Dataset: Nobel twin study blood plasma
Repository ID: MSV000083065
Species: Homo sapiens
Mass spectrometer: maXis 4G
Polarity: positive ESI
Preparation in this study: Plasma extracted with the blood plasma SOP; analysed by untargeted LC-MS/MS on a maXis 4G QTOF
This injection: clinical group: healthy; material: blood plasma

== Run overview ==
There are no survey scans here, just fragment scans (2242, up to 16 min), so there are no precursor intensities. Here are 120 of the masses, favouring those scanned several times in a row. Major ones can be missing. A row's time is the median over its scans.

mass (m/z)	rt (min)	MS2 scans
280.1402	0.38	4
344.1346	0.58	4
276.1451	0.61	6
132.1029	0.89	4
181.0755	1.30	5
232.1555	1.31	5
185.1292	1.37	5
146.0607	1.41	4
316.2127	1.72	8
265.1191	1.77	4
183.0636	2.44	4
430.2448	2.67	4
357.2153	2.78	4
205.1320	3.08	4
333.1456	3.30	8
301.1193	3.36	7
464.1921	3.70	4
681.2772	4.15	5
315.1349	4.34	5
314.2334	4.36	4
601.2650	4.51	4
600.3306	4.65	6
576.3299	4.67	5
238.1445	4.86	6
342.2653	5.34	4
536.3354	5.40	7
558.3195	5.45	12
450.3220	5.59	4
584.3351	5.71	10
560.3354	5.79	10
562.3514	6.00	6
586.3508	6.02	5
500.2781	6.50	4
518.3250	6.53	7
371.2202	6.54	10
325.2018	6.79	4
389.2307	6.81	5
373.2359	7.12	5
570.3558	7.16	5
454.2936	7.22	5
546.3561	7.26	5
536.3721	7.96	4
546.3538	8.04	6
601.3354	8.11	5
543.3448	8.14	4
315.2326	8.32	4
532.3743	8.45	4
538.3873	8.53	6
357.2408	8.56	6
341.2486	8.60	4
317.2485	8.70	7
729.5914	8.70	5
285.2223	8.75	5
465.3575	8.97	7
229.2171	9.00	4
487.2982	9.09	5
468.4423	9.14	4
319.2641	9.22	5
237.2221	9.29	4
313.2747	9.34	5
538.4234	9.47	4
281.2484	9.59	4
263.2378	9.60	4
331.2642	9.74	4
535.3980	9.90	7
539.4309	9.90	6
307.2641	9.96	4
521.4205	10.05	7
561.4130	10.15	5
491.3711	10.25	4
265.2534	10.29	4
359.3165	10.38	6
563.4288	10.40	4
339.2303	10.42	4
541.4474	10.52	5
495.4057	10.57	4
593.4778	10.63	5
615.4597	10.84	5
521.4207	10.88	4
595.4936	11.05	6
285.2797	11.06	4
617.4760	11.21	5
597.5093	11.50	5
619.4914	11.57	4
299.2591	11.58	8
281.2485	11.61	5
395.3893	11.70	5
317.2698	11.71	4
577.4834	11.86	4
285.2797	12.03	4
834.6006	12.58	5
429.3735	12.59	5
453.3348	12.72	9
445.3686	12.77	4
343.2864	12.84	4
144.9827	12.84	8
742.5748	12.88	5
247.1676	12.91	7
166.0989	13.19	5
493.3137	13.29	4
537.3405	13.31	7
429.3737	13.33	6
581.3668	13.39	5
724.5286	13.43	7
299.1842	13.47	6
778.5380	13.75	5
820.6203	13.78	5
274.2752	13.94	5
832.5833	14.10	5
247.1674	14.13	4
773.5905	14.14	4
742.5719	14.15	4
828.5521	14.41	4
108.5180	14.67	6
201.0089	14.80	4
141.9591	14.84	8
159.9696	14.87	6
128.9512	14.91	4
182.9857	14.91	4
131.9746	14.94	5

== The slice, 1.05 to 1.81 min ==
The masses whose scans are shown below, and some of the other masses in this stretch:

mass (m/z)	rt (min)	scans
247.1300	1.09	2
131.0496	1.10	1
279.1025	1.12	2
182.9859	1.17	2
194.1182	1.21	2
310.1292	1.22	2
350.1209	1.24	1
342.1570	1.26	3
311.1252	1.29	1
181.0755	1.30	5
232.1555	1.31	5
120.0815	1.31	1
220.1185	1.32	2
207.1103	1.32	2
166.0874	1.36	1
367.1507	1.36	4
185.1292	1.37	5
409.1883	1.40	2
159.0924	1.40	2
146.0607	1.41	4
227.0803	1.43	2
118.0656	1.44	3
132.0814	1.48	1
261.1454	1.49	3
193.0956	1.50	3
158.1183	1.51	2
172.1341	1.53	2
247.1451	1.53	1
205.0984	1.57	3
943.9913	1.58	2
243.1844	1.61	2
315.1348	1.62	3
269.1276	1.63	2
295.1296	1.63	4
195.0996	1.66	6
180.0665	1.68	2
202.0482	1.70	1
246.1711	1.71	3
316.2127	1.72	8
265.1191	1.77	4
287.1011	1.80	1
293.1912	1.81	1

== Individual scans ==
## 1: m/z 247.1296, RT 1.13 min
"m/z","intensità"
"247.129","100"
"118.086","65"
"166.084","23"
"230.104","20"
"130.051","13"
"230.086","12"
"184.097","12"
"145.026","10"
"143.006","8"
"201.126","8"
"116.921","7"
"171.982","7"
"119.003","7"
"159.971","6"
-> Likely formula C10H18N2O5 ([M+H]+, ion C10H19N2O5+). Likely class: Carboxylic acids and derivatives.
Fragment ions: 118.086 C5H12NO2+; 130.051 C5H8NO3+; 184.097 C9H14NO3+; 230.104 C10H16NO5+; 247.129 C10H19N2O5+ (precursor)

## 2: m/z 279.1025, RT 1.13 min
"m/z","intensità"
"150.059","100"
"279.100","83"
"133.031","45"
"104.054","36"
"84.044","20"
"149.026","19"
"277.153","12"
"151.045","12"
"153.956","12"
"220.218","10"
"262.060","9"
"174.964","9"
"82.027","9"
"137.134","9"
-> [M+H]+ of C10H18N2O5S; a weak lead is gamma-Glutamylmethionine, CSCCC(NC(=O)CCC(N)C(=O)O)C(=O)O or something close to it. Likely class: Carboxylic acids and derivatives.
Fragment ions: 84.044 C4H6NO+; 137.134 C10H17+; 149.026 C5H9O3S+; 150.059 C5H12NO2S+; 151.045 C8H9NS+•; 279.100 C10H19N2O5S+ (precursor)
Structure candidates for C10H18N2O5S [M+H]+, most likely first: 22% gamma-Glutamylmethionine, CSCCC(NC(=O)CCC(N)C(=O)O)C(=O)O; 78% other

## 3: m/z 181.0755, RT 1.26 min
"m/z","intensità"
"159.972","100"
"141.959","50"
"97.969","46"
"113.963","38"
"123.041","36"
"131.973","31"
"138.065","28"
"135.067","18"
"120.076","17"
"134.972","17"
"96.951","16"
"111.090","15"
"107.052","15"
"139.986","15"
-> Reads as inorganic or metal-containing ion. A better scan would help confirm this.

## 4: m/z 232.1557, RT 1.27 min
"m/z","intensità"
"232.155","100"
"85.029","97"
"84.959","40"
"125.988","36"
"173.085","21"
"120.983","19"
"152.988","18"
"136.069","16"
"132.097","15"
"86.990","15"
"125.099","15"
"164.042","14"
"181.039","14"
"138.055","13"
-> Best ion formula, uncertain: C11H22NO4+. Some main peaks are unassigned, so the spectrum may be mixed.

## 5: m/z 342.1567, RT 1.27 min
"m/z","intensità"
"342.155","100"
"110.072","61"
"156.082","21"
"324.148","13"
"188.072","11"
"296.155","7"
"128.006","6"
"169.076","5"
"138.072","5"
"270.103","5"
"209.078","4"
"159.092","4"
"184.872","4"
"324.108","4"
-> The ion is C17H20N5O3+.
Fragment ions: 110.072 C5H8N3+; 159.092 C10H11N2+; 169.076 C11H9N2+; 188.072 C11H10NO2+; 324.148 C17H18N5O2+; 342.155 C17H20N5O3+ (precursor)

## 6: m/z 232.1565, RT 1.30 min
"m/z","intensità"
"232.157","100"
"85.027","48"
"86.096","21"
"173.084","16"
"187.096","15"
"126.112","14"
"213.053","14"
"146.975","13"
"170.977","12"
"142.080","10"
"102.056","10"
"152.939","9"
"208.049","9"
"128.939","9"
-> The ion is C11H22NO4+. A better scan would help confirm this.

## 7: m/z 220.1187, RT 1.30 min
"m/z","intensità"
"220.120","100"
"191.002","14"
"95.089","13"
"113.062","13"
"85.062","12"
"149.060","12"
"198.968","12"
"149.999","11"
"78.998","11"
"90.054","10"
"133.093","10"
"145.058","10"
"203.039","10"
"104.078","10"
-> The ion is C9H18NO5+. A better scan would help confirm this.

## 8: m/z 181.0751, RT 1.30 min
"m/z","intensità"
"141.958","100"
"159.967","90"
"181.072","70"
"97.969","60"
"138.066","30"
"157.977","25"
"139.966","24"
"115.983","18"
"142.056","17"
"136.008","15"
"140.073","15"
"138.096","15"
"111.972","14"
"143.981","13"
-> Reads as inorganic or metal-containing ion. A better scan would help confirm this.

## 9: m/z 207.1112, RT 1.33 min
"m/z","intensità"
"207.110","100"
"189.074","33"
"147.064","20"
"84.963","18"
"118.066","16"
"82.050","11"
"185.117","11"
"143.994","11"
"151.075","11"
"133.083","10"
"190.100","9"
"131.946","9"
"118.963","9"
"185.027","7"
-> Best ion formula, uncertain: C9H16N2NaO2+. This ion alone may not settle the call.

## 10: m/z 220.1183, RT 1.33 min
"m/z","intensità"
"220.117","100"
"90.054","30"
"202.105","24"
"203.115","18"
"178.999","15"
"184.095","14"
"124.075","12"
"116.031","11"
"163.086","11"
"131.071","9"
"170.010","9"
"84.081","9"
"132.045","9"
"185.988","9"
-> The ion is C9H18NO5+.

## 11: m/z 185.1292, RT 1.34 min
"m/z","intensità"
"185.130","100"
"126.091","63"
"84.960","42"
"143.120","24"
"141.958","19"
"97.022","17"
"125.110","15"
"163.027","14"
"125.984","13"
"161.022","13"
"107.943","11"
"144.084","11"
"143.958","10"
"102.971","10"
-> Likely formula C9H16N2O2 ([M+H]+, ion C9H17N2O2+). Some main peaks are unassigned, so the spectrum may be mixed.

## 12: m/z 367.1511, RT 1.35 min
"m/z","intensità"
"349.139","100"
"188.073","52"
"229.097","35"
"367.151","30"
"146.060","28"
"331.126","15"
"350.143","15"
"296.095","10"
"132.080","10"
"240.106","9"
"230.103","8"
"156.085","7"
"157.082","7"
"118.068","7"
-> Best ion formula, uncertain: C17H23N2O7+.
Fragment ions: 146.060 C9H8NO+; 229.097 C13H13N2O2+; 349.139 C17H21N2O6+; 367.151 C17H23N2O7+ (precursor)
Structure candidates for C17H22N2O7 [M+H]+, most likely first: 11% N-(1-Deoxy-1-fructosyl)tryptophan, O=C(O)C(Cc1c[nH]c2ccccc12)NCC1(O)OC(CO)C(O)C1O; 7% 1-beta-D-Glucopyranosyl-L-tryptophan, NC(Cc1cn(C2OC(CO)C(O)C(O)C2O)c2ccccc12)C(=O)O; 82% other

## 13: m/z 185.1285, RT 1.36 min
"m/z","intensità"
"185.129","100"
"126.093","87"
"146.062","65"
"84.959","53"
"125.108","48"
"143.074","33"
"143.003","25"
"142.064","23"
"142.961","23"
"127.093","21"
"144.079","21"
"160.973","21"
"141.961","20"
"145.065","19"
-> Likely formula C9H16N2O2 ([M+H]+, ion C9H17N2O2+). Some main peaks are unassigned, so the spectrum may be mixed.

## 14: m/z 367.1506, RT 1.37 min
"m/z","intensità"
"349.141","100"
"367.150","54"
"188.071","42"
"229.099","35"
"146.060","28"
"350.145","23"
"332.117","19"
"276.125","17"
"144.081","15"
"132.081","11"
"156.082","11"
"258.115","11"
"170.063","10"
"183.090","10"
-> [M+H]+ of C17H22N2O7; probably 1-beta-D-Glucopyranosyl-L-tryptophan, NC(Cc1cn(C2OC(CO)C(O)C(O)C2O)c2ccccc12)C(=O)O or a near isomer.
Fragment ions: 132.081 C9H10N+; 144.081 C10H10N+; 146.060 C9H8NO+; 156.082 C11H10N+; 183.090 C9H13NO3+•; 188.071 C11H10NO2+; 229.099 C13H13N2O2+; 276.125 C15H18NO4+; 349.141 C17H21N2O6+; 367.150 C17H23N2O7+ (precursor)

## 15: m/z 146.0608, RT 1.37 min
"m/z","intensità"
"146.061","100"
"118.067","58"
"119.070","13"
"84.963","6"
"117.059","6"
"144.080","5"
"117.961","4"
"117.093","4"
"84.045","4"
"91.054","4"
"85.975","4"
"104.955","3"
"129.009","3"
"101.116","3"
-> The ion is C9H8NO+. A better scan would help confirm this.

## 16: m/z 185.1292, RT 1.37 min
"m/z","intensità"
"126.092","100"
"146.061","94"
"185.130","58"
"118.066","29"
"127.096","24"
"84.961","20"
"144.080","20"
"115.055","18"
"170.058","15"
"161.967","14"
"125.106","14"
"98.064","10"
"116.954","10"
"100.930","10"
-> Tentatively N-[3-(2-oxopyrrolidin-1-yl)propyl]acetamide, CC(=O)NCCCN1CCCC1=O (C9H16N2O2, [M+H]+). Some main peaks are unassigned, so the spectrum may be mixed.

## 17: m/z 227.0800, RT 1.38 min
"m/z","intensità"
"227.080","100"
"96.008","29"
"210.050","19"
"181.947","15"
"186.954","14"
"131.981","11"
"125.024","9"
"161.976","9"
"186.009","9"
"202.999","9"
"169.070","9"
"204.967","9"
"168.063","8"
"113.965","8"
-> Best ion formula, uncertain: C11H12N2NaO2+. This ion alone may not settle the call.

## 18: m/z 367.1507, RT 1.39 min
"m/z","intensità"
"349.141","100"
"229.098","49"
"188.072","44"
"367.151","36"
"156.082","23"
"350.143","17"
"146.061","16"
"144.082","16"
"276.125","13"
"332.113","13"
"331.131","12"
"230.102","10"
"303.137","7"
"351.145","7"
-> [M+H]+ of C17H22N2O7; probably 1-beta-D-Glucopyranosyl-L-tryptophan, NC(Cc1cn(C2OC(CO)C(O)C(O)C2O)c2ccccc12)C(=O)O or a near isomer.
Fragment ions: 144.082 C10H10N+; 146.061 C9H8NO+; 156.082 C11H10N+; 188.072 C11H10NO2+; 229.098 C13H13N2O2+; 276.125 C15H18NO4+; 303.137 C16H19N2O4+; 331.131 C17H19N2O5+; 332.113 C17H18NO6+; 349.141 C17H21N2O6+; 367.151 C17H23N2O7+ (precursor)

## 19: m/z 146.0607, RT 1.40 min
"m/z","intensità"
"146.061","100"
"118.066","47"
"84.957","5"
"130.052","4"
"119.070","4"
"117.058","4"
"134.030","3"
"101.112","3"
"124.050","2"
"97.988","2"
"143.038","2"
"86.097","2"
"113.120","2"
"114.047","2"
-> The ion is C9H8NO+. A better scan would help confirm this.
Fragment ions: 118.066 C8H8N+; 146.061 C9H8NO+ (precursor)

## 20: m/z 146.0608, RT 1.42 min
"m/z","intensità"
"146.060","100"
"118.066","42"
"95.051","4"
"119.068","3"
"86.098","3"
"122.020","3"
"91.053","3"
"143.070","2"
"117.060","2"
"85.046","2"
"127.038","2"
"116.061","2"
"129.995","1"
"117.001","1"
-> The ion is C9H8NO+. A better scan would help confirm this.
Fragment ions: 118.066 C8H8N+; 146.060 C9H8NO+ (precursor)

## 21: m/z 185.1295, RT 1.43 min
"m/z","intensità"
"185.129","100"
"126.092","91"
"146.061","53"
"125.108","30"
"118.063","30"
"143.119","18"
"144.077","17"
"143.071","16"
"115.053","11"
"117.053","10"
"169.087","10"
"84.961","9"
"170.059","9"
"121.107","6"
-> Likely formula C9H16N2O2 ([M+H]+, ion C9H17N2O2+).

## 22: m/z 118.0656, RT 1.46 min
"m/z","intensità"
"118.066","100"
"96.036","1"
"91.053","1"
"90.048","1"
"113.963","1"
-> The ion is C8H8N+. A better scan would help confirm this.

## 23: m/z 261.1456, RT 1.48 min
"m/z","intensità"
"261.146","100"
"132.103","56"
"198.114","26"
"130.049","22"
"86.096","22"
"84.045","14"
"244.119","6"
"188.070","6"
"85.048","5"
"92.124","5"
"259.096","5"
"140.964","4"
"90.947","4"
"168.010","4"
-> [M+H]+ of C11H20N2O5; a weak lead is gamma-Glutamylleucine, CC(C)CC(NC(=O)CCC(N)C(=O)O)C(=O)O or something close to it.
Fragment ions: 84.045 C4H6NO+; 86.096 C5H12N+; 132.103 C6H14NO2+; 198.114 C10H16NO3+; 244.119 C11H18NO5+; 261.146 C11H21N2O5+ (precursor)
Structure candidates for C11H20N2O5 [M+H]+, most likely first: 32% gamma-Glutamylleucine, CC(C)CC(NC(=O)CCC(N)C(=O)O)C(=O)O; 26% gamma-Glu-Ile, CCC(C)C(NC(=O)CCC(N)C(=O)O)C(=O)O; 4% 2-[[(4S)-4-amino-4-carboxybutanoyl]amino]hexanoic acid, CCCCC(NC(=O)CCC(N)C(=O)O)C(=O)O; 38% other

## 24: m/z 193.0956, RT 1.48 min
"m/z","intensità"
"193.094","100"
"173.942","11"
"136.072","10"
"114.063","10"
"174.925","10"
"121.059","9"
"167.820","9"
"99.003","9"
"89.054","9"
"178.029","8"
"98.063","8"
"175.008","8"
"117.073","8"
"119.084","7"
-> Best ion formula, uncertain: C8H14N2NaO2+. A better scan would help confirm this.

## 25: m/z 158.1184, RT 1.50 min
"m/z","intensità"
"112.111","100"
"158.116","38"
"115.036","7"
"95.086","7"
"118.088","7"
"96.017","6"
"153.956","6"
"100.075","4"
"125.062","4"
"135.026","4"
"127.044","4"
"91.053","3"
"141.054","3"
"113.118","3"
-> The ion is C8H16NO2+. A better scan would help confirm this.

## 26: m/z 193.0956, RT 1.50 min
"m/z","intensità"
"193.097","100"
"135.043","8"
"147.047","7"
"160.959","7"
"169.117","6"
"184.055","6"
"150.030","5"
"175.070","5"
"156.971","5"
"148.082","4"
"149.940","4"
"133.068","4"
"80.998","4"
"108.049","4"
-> Best ion formula, uncertain: C8H14N2NaO2+. A better scan would help confirm this.

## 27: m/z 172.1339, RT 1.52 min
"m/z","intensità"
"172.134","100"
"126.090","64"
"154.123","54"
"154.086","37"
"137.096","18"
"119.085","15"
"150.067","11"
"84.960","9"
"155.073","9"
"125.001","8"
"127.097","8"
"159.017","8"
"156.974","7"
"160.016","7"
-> Likely formula C9H17NO2 ([M+H]+, ion C9H18NO2+).

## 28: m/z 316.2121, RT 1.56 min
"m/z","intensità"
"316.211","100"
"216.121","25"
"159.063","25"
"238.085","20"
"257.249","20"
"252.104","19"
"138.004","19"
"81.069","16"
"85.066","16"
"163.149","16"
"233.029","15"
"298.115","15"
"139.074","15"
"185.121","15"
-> Best ion formula, uncertain: C16H30NO5+. A better scan would help confirm this. Some main peaks are unassigned, so the spectrum may be mixed.

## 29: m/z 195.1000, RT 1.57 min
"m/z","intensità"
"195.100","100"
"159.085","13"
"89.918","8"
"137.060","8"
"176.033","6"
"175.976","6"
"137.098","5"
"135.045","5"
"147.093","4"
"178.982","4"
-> Best ion formula, uncertain: C9H16NaO3+. A better scan would help confirm this.

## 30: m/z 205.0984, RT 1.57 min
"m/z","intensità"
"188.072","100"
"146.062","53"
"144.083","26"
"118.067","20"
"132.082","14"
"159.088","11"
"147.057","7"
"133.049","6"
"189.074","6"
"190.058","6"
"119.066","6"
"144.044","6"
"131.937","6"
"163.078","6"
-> Likely Tryptophan, NC(Cc1c[nH]c2ccccc12)C(=O)O (C11H12N2O2, [M+H]+). Likely class: Indoles and derivatives. A better scan would help confirm this.
Fragment ions: 132.082 C9H10N+ (piece *Cc1c[nH]c2ccccc12); 144.044 C9H6NO+; 188.072 C11H10NO2+
Structure candidates for C11H12N2O2 [M+H]+, most likely first: 87% Tryptophan, NC(Cc1c[nH]c2ccccc12)C(=O)O; 13% other

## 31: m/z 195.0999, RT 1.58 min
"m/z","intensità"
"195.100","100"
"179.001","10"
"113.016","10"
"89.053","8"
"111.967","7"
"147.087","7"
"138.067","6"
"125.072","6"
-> Best ion formula, uncertain: C9H16NaO3+. A better scan would help confirm this.

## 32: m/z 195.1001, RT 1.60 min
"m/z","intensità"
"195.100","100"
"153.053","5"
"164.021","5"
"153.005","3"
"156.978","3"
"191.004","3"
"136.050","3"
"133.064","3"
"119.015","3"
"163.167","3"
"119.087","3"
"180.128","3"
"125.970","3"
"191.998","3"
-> Best ion formula, uncertain: C9H16NaO3+. A better scan would help confirm this.

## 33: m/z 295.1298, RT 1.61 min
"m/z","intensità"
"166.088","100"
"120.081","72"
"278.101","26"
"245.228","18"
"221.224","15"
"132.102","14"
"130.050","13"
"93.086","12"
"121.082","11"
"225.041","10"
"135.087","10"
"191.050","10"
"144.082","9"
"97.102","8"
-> Tentatively Glutamylphenylalanine, NC(CCC(=O)NC(Cc1ccccc1)C(=O)O)C(=O)O (C14H18N2O5, [M+H]+). Likely class: Carboxylic acids and derivatives.
Fragment ions: 97.102 C7H13+; 120.081 C8H10N+; 130.050 C5H8NO3+; 132.102 C6H14NO2+; 144.082 C10H10N+; 166.088 C9H12NO2+
Structure candidates for C14H18N2O5 [M+H]+, most likely first: 58% Glutamylphenylalanine, NC(CCC(=O)NC(Cc1ccccc1)C(=O)O)C(=O)O; 42% other

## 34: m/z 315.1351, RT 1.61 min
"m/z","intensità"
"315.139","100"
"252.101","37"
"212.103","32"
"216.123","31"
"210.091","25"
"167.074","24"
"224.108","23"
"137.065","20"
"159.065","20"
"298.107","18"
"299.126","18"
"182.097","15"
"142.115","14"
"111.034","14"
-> Unknown.

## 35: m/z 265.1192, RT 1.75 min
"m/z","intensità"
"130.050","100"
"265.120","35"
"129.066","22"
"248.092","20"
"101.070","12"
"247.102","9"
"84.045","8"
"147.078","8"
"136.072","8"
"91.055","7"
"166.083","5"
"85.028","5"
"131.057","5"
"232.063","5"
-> Phenylacetylglutamine, NC(=O)CCC(NC(=O)Cc1ccccc1)C(=O)O; C13H16N2O4, [M+H]+. No standard was run. Likely class: Carboxylic acids and derivatives.
Fragment ions: 84.045 C4H6NO+; 85.028 C4H5O2+; 91.055 C7H7+ benzyl/tropylium; 129.066 C5H9N2O2+; 130.050 C5H8NO3+ (piece *C(CCC(N)=O)C(=O)O); 248.092 C13H14NO4+; 265.120 C13H17N2O4+ (precursor)
Structure candidates for C13H16N2O4 [M+H]+, most likely first: 92% Phenylacetylglutamine, NC(=O)CCC(NC(=O)Cc1ccccc1)C(=O)O; 8% other

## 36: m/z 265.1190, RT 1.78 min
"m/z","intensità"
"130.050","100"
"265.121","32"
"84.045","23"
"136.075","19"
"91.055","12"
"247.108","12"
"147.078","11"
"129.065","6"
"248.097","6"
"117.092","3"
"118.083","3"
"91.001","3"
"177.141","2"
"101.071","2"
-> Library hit: Phenylacetylglutamine; C13H16N2O4; [M+H]+; NC(=O)CCC(NC(=O)Cc1ccccc1)C(=O)O.
Fragment ions: 84.045 C4H6NO+; 91.055 C7H7+ benzyl/tropylium; 101.071 C4H9N2O+; 130.050 C5H8NO3+ (piece *C(CCC(N)=O)C(=O)O); 136.075 C8H10NO+ (piece *NC(=O)Cc1ccccc1); 147.078 C5H11N2O3+ (piece *NC(CCC(N)=O)C(=O)O); 247.108 C13H15N2O3+; 265.121 C13H17N2O4+ (precursor)

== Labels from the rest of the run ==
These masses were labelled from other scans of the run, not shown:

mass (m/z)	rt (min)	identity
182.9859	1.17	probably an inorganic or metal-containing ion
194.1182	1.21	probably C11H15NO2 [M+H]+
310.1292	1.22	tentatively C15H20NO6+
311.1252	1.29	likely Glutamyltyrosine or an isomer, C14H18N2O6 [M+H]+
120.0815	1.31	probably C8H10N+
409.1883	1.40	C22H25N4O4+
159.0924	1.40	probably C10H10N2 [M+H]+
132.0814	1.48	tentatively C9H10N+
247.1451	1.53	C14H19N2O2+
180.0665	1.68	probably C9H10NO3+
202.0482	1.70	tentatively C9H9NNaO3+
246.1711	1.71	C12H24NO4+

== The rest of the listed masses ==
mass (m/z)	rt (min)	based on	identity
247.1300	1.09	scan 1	probably C10H18N2O5 [M+H]+
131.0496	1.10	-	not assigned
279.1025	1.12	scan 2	tentatively gamma-Glutamylmethionine or an isomer, C10H18N2O5S [M+H]+
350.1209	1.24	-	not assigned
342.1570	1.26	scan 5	C17H20N5O3+
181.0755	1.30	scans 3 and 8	probably an inorganic or metal-containing ion
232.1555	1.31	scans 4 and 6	tentatively C11H22NO4+ (the spectrum may be mixed)
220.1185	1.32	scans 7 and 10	probably C9H18NO5+
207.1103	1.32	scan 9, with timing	probably [M+Na]+ of the molecule that gives 185.1292 (tentatively N-[3-(2-oxopyrrolidin-1-yl)propyl]acetamide)
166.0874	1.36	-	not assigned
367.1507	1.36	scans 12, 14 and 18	likely 1-beta-D-Glucopyranosyl-L-tryptophan or an isomer, C17H22N2O7 [M+H]+
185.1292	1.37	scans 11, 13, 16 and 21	tentatively N-[3-(2-oxopyrrolidin-1-yl)propyl]acetamide, C9H16N2O2 [M+H]+ (the spectrum may be mixed)
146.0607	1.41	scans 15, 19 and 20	probably C9H8NO+
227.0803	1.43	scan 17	tentatively C11H12N2NaO2+
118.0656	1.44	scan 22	probably C8H8N+
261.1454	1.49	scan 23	tentatively gamma-Glutamylleucine or an isomer, C11H20N2O5 [M+H]+
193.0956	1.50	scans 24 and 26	tentatively C8H14N2NaO2+
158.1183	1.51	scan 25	probably C8H16NO2+
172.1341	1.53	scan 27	probably C9H17NO2 [M+H]+
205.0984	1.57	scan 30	likely Tryptophan, C11H12N2O2 [M+H]+
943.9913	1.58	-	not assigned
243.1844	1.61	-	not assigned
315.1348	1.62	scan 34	not assigned
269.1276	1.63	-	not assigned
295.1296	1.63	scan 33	tentatively Glutamylphenylalanine, C14H18N2O5 [M+H]+
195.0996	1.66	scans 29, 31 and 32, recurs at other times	tentatively C9H16NaO3+ (perhaps background, or a peak's tail)
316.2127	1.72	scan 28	tentatively C16H30NO5+ (the spectrum may be mixed)
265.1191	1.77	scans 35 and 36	Phenylacetylglutamine, C13H16N2O4 [M+H]+
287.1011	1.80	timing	probably [M+Na]+ of the molecule that gives 265.1191 (Phenylacetylglutamine)
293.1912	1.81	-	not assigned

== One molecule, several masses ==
- At 1.37 min, 2 masses probably come from one molecule, tentatively N-[3-(2-oxopyrrolidin-1-yl)propyl]acetamide (C9H16N2O2): 185.1292 [M+H]+ and 207.1103 [M+Na]+.
- At 1.77 min, 2 masses probably come from one molecule, Phenylacetylglutamine (C13H16N2O4): 265.1191 [M+H]+ and 287.1011 [M+Na]+.